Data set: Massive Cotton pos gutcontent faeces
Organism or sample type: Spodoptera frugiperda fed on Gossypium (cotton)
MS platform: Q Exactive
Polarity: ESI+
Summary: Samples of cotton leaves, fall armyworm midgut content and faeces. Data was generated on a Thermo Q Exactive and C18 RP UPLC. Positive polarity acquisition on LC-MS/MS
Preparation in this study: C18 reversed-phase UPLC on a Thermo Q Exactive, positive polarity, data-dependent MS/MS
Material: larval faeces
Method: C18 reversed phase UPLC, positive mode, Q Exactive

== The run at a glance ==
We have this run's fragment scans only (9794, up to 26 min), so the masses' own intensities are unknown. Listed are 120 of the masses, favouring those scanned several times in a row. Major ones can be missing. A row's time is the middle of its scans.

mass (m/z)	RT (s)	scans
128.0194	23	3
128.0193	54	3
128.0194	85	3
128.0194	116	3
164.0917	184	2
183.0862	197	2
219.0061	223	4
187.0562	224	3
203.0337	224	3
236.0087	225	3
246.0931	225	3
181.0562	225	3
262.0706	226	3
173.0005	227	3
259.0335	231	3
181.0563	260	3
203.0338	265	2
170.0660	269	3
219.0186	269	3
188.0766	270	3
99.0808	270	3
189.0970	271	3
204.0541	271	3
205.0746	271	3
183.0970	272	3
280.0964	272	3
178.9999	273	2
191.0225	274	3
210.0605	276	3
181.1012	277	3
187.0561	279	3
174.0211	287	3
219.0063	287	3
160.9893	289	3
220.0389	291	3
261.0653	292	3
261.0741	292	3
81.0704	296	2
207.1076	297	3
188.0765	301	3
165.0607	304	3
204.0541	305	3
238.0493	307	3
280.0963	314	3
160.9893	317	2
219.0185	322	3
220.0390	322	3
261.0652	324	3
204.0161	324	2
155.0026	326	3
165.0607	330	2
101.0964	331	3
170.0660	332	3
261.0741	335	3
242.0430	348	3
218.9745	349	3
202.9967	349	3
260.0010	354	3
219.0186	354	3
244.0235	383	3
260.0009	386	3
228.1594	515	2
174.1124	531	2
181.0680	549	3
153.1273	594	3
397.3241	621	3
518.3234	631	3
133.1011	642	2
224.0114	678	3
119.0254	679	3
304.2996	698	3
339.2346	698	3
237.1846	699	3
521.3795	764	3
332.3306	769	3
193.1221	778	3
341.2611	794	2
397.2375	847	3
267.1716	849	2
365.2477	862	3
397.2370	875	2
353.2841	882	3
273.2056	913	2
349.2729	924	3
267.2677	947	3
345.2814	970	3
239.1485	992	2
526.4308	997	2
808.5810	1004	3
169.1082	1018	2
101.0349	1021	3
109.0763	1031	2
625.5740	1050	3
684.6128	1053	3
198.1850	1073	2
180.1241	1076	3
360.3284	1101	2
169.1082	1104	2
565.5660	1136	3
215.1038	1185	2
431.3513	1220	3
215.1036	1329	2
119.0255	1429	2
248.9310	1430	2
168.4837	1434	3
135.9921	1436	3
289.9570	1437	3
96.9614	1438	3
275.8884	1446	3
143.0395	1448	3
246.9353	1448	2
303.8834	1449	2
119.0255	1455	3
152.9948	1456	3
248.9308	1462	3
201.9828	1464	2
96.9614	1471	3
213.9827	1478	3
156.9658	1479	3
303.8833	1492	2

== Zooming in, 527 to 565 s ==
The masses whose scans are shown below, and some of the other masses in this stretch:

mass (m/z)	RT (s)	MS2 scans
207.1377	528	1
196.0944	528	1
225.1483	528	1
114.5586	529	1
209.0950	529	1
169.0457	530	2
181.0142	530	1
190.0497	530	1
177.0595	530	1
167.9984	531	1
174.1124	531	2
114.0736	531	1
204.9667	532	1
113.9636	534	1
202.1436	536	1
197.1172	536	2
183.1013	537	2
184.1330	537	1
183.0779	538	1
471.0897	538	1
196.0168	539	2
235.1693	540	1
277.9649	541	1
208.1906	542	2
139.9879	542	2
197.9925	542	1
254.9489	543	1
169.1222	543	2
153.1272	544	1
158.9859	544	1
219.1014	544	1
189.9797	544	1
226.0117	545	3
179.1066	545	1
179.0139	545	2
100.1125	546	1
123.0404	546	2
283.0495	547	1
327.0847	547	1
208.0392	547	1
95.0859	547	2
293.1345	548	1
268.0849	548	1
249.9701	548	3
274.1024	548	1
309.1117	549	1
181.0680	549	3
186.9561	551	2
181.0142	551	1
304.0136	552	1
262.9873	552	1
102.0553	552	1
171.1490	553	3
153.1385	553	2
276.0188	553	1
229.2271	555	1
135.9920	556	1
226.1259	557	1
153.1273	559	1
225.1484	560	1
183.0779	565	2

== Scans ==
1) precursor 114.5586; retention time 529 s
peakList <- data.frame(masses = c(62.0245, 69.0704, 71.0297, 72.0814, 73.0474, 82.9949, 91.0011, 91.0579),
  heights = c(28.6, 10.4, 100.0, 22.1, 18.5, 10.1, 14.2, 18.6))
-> Unknown.

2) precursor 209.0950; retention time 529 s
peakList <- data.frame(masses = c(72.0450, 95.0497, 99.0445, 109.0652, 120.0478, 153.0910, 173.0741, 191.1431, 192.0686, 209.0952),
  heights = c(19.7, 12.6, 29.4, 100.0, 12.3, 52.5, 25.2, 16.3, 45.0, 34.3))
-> Tentative composition C15H13O+. This spectrum alone may not be enough to confirm it.

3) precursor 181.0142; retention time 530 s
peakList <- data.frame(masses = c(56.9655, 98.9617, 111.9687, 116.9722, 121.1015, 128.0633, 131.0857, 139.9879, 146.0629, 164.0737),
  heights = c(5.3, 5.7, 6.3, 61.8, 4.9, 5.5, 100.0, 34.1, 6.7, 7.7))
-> Likely inorganic or metal-containing ion. A better scan would help confirm this.

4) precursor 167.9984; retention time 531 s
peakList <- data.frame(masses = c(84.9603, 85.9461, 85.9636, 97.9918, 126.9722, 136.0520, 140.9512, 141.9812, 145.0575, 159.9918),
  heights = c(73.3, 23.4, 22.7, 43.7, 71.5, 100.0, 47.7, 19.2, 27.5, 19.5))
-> Likely inorganic or metal-containing ion. A better scan would help confirm this.

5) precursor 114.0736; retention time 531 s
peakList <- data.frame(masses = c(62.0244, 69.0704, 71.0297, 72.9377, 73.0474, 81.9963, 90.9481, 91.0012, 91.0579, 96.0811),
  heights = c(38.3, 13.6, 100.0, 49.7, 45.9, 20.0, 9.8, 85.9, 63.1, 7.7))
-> No confident match or formula.

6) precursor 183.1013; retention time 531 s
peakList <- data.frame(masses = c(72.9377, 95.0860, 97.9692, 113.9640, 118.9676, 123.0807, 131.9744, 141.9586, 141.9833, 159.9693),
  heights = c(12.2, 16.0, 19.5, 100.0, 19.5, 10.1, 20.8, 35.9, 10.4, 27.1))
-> Tentative composition C10H15O3+. Another ion of the same compound would help confirm this. Some main peaks are unassigned, so the spectrum may be mixed.

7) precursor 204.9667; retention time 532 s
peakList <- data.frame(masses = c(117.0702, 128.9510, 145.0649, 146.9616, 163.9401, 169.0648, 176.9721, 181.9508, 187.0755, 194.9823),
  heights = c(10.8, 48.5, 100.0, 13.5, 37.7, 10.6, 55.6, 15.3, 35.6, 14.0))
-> Likely iron adduct ion: FeC4H7NO5+.

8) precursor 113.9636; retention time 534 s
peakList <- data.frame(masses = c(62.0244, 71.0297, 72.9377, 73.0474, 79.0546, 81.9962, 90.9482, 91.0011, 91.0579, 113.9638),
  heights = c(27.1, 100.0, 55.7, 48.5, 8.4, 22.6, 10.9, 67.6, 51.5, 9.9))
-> No confident match or formula.

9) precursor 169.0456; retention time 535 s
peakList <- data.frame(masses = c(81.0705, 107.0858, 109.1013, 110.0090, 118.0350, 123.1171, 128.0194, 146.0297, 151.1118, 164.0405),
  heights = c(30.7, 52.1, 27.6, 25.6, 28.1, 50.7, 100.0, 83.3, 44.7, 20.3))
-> Likely magnesium adduct ion: MgC5H9N2O3+. A better scan would help confirm this.

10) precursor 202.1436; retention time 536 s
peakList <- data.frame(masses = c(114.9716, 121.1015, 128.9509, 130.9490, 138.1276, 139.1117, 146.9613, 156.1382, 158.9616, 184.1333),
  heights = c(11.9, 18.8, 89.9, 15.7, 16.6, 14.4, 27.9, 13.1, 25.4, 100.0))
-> Likely formula C10H19NO3 ([M+H]+, ion C10H20NO3+). Some main peaks are unassigned, so the spectrum may be mixed.

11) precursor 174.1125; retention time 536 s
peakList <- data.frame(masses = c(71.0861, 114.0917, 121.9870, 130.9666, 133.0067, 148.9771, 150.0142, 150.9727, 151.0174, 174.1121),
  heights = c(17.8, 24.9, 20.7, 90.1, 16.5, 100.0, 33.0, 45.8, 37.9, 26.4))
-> Ion formula C8H16NO3+; adduct and structure open. Some main peaks are unassigned, so the spectrum may be mixed.

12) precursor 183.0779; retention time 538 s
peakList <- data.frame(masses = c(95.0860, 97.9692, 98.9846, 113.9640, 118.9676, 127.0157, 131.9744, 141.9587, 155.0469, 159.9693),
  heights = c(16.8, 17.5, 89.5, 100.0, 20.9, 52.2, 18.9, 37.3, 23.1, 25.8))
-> Tentative composition C6H16O4P+. Some main peaks are unassigned, so the spectrum may be mixed.

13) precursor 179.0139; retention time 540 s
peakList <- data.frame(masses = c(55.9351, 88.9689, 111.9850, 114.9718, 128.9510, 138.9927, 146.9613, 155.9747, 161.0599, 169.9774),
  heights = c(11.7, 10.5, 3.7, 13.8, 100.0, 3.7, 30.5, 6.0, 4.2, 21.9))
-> Likely inorganic or metal-containing ion.

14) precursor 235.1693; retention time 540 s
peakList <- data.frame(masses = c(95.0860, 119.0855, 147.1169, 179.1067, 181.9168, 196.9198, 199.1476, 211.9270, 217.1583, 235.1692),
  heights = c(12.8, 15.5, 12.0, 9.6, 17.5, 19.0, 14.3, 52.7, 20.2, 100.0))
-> Likely formula C15H22O2 ([M+H]+, ion C15H23O2+).

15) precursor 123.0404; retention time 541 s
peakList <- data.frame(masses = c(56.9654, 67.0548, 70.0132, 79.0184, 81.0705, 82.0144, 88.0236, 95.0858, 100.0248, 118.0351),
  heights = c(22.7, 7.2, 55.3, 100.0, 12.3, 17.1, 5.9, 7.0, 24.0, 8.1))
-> Likely magnesium adduct ion: MgC4H7N2O+.

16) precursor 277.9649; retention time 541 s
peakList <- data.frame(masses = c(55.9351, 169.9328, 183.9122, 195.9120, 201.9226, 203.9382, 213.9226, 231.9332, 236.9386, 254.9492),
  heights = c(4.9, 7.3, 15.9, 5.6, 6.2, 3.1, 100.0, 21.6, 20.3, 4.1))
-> Likely inorganic or metal-containing ion.

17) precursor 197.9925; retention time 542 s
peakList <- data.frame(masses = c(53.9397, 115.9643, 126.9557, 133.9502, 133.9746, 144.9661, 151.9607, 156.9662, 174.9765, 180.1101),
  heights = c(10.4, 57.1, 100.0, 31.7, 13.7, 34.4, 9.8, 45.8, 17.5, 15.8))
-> Likely inorganic or metal-containing ion.

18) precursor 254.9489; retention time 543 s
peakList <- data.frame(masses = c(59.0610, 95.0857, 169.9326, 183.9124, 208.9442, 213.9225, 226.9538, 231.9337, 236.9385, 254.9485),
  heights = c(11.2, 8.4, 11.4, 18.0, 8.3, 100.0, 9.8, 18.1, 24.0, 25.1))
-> Likely inorganic or metal-containing ion.

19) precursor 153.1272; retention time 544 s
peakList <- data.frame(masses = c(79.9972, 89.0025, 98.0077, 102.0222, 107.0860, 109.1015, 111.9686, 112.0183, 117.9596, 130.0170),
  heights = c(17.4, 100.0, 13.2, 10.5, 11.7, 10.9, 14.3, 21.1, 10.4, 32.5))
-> Likely formula C10H16O ([M+H]+, ion C10H17O+).

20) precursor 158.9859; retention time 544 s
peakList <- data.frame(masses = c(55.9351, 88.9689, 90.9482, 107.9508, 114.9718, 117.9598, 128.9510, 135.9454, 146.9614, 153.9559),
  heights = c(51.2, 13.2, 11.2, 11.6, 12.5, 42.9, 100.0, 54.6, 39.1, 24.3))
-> Likely inorganic or metal-containing ion.

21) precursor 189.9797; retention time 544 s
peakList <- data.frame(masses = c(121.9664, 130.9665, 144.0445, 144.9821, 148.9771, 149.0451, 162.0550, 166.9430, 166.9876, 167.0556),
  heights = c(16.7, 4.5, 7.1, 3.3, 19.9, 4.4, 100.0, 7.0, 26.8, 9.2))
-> Likely inorganic or metal-containing ion. A better scan would help confirm this.

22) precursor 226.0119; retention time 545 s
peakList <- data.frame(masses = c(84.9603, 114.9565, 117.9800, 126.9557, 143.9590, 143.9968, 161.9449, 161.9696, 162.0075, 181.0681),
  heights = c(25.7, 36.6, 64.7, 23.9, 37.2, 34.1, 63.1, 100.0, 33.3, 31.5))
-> Likely inorganic or metal-containing ion.

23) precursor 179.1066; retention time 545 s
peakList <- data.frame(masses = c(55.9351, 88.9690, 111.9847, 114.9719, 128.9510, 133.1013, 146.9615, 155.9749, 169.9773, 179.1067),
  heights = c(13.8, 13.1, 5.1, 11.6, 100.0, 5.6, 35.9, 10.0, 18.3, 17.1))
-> Ion formula C11H15O2+; adduct and structure open. Another ion of the same compound would help confirm this. Some main peaks are unassigned, so the spectrum may be mixed.

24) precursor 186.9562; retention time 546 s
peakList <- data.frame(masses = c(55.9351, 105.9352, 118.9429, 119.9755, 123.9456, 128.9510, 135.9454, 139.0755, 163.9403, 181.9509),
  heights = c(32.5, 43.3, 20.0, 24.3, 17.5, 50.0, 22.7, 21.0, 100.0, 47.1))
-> Likely inorganic or metal-containing ion.

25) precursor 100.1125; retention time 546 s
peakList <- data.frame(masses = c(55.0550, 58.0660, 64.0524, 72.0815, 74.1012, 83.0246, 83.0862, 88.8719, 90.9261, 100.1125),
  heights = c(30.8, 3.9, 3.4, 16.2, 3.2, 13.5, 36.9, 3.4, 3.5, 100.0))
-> Likely formula C6H13N ([M+H]+, ion C6H14N+). Class: Organonitrogen compounds.
Peak formulas, by exact mass: 55.0550: C4H7+ (loss of C2H7N); 58.0660: C3H8N+ (loss of C3H6); 72.0815: C4H10N+ (loss of C2H4); 83.0862: C6H11+ (loss of NH3); 100.1125: C6H14N+ (precursor)
Structure candidates for C6H13N [M+H]+, most likely first: Cyclohexylamine, NC1CCCCC1: 0.12; 2,2,3,3-tetramethylaziridine, CC1(C)NC1(C)C: 0.04; other: 0.84

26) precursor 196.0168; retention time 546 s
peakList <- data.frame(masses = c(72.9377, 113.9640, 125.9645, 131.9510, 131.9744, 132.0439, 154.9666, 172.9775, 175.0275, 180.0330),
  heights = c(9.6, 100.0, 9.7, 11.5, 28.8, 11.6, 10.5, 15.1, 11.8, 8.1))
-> Likely inorganic or metal-containing ion.

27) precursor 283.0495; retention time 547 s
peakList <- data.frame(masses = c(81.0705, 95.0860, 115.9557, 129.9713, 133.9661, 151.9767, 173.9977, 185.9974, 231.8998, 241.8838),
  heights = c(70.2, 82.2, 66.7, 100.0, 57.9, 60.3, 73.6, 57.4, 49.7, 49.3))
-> Formula candidates: C10H11N4O4S+ 0.38. Fragments with one fitting formula: 95.0860 C7H11+, 81.0705 C6H9+.

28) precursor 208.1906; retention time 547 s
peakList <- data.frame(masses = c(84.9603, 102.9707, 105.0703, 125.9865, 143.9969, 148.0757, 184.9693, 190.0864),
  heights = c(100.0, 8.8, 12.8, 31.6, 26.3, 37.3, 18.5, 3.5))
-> Likely inorganic or metal-containing ion. A better scan would help confirm this.

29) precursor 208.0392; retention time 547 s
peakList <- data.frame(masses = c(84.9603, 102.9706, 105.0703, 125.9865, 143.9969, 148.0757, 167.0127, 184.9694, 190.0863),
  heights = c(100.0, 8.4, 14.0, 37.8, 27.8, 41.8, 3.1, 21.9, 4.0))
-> Likely inorganic or metal-containing ion.

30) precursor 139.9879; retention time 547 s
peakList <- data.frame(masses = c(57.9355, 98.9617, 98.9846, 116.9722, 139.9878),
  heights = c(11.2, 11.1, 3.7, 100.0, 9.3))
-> Likely inorganic or metal-containing ion.

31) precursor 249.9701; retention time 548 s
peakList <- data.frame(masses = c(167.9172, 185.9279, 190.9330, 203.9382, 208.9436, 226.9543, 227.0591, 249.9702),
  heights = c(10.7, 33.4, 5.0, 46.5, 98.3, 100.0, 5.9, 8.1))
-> Likely inorganic or metal-containing ion.

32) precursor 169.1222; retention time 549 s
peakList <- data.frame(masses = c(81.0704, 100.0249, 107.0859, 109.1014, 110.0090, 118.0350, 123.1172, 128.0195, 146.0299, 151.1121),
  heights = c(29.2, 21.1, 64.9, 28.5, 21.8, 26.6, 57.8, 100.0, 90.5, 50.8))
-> Likely formula C10H16O2 ([M+H]+, ion C10H17O2+). Some main peaks are unassigned, so the spectrum may be mixed.

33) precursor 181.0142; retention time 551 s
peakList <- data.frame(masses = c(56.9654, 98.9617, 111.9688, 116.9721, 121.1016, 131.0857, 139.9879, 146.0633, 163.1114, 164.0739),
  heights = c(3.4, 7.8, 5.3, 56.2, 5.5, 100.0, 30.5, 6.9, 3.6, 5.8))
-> Unknown.

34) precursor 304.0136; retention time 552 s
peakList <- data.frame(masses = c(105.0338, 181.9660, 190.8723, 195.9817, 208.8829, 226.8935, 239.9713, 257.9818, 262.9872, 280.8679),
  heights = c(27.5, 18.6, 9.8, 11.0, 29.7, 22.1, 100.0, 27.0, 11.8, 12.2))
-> Likely inorganic or metal-containing ion.

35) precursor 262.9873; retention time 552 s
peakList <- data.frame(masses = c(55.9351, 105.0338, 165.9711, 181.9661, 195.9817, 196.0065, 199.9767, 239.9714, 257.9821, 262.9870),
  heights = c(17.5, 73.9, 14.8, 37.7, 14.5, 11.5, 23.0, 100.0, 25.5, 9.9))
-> Likely inorganic or metal-containing ion.

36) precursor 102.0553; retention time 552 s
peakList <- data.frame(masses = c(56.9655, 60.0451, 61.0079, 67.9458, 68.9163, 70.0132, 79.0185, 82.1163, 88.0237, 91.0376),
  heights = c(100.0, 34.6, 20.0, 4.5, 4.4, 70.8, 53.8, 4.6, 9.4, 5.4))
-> Likely formula C4H7NO2 ([M+H]+, ion C4H8NO2+). Some main peaks are unassigned, so the spectrum may be mixed.

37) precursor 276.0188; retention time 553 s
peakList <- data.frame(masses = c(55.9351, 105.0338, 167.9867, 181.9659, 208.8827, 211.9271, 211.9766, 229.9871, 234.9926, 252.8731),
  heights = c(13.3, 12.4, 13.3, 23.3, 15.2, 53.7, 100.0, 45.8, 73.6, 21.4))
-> Likely inorganic or metal-containing ion.

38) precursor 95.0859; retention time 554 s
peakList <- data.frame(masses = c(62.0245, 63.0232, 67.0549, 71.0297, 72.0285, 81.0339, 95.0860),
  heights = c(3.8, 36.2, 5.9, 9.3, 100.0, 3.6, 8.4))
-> Tentative composition C7H11+. May be an in-source fragment. Some main peaks are unassigned, so the spectrum may be mixed.

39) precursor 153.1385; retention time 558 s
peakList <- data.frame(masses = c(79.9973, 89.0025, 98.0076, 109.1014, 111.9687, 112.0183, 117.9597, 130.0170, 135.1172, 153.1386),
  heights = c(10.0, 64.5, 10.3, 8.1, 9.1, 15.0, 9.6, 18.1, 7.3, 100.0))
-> Ion formula C9H17N2+; adduct and structure open. Another ion of the same compound would help confirm this. Some main peaks are unassigned, so the spectrum may be mixed.

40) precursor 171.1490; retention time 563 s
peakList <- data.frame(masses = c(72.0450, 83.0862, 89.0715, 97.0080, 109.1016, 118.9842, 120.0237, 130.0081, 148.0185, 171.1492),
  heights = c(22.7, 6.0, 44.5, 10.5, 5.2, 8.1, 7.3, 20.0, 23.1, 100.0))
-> [M+H]+ of C9H18N2O; best candidate, uncertain: 3-Cyclohexyl-1,1-dimethylurea, CN(C)C(=O)NC1CCCCC1.
Peak formulas, by exact mass: 72.0450: C3H6NO+ (loss of C6H13N); 83.0862: C6H11+ (loss of C3H8N2O); 89.0715: C3H9N2O+ (loss of C6H10); 109.1016: C8H13+ (loss of CH6N2O); 171.1492: C9H19N2O+ (precursor)
Structure candidates for C9H18N2O [M+H]+, most likely first: 3-Cyclohexyl-1,1-dimethylurea, CN(C)C(=O)NC1CCCCC1: 0.54; other: 0.46

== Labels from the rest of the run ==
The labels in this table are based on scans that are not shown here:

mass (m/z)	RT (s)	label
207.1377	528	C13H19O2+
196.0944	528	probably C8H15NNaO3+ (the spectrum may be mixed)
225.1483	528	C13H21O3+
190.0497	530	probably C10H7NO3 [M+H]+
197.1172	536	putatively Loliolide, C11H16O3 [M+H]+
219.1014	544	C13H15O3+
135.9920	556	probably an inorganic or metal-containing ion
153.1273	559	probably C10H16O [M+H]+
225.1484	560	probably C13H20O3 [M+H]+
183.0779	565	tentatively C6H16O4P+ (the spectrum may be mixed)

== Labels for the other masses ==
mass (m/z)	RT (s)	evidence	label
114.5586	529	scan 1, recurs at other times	not assigned (perhaps background, or a peak's tail)
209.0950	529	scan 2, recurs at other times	tentatively C15H13O+ (perhaps background, or a peak's tail)
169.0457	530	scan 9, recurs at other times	probably a magnesium adduct ion (perhaps background, or a peak's tail)
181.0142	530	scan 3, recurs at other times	probably an inorganic or metal-containing ion (perhaps background, or a peak's tail)
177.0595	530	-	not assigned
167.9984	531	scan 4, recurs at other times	probably an inorganic or metal-containing ion (perhaps background, or a peak's tail)
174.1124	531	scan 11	probably C8H16NO3+ (the spectrum may be mixed)
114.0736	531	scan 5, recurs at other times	not assigned (perhaps background, or a peak's tail)
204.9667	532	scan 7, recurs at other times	probably an iron adduct ion (perhaps background, or a peak's tail)
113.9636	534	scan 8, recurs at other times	not assigned (perhaps background, or a peak's tail)
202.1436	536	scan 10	probably C10H19NO3 [M+H]+ (the spectrum may be mixed)
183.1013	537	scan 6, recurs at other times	tentatively C10H15O3+ (the spectrum may be mixed) (perhaps background, or a peak's tail)
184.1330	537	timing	probably [M+H-H2O]+ of the molecule that gives 202.1436 (C10H19NO3)
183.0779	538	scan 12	tentatively C6H16O4P+ (the spectrum may be mixed)
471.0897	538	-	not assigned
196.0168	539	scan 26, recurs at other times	probably an inorganic or metal-containing ion (perhaps background, or a peak's tail)
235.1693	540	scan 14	probably C15H22O2 [M+H]+
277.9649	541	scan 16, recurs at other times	probably an inorganic or metal-containing ion (perhaps background, or a peak's tail)
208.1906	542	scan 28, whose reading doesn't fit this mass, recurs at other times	not assigned (perhaps background, or a peak's tail)
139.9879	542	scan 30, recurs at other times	probably an inorganic or metal-containing ion (perhaps background, or a peak's tail)
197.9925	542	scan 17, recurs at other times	probably an inorganic or metal-containing ion (perhaps background, or a peak's tail)
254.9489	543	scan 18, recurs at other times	probably an inorganic or metal-containing ion (perhaps background, or a peak's tail)
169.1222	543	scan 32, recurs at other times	probably C10H16O2 [M+H]+ (the spectrum may be mixed) (perhaps background, or a peak's tail)
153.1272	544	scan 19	probably C10H16O [M+H]+
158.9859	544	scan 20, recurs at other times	probably an inorganic or metal-containing ion (perhaps background, or a peak's tail)
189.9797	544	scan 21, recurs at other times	probably an inorganic or metal-containing ion (perhaps background, or a peak's tail)
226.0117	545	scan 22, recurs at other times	probably an inorganic or metal-containing ion (perhaps background, or a peak's tail)
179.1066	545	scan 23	probably C11H15O2+ (the spectrum may be mixed)
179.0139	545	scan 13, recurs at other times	probably an inorganic or metal-containing ion (perhaps background, or a peak's tail)
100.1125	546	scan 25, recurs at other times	probably C6H13N [M+H]+ (perhaps background, or a peak's tail)
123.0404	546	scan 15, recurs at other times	probably a magnesium adduct ion (perhaps background, or a peak's tail)
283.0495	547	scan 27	not assigned
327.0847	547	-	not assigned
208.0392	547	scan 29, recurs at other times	probably an inorganic or metal-containing ion (perhaps background, or a peak's tail)
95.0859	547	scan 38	tentatively C7H11+ (the spectrum may be mixed)
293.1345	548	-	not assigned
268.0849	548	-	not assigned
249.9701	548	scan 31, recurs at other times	probably an inorganic or metal-containing ion (perhaps background, or a peak's tail)
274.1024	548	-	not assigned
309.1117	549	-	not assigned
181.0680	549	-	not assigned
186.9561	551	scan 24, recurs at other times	probably an inorganic or metal-containing ion (perhaps background, or a peak's tail)
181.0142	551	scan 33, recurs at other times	not assigned (perhaps background, or a peak's tail)
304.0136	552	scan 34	probably an inorganic or metal-containing ion
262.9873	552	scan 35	probably an inorganic or metal-containing ion
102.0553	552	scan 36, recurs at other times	probably C4H7NO2 [M+H]+ (the spectrum may be mixed) (perhaps background, or a peak's tail)
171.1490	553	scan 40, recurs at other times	tentatively 3-Cyclohexyl-1,1-dimethylurea, C9H18N2O [M+H]+ (perhaps background, or a peak's tail)
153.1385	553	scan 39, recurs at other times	probably C9H17N2+ (the spectrum may be mixed) (perhaps background, or a peak's tail)
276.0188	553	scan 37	probably an inorganic or metal-containing ion
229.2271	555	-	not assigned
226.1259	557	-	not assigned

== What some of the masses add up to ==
- At 536 s, 2 masses probably come from one molecule, C10H19NO3: 202.1436 [M+H]+ and 184.1330 [M+H-H2O]+.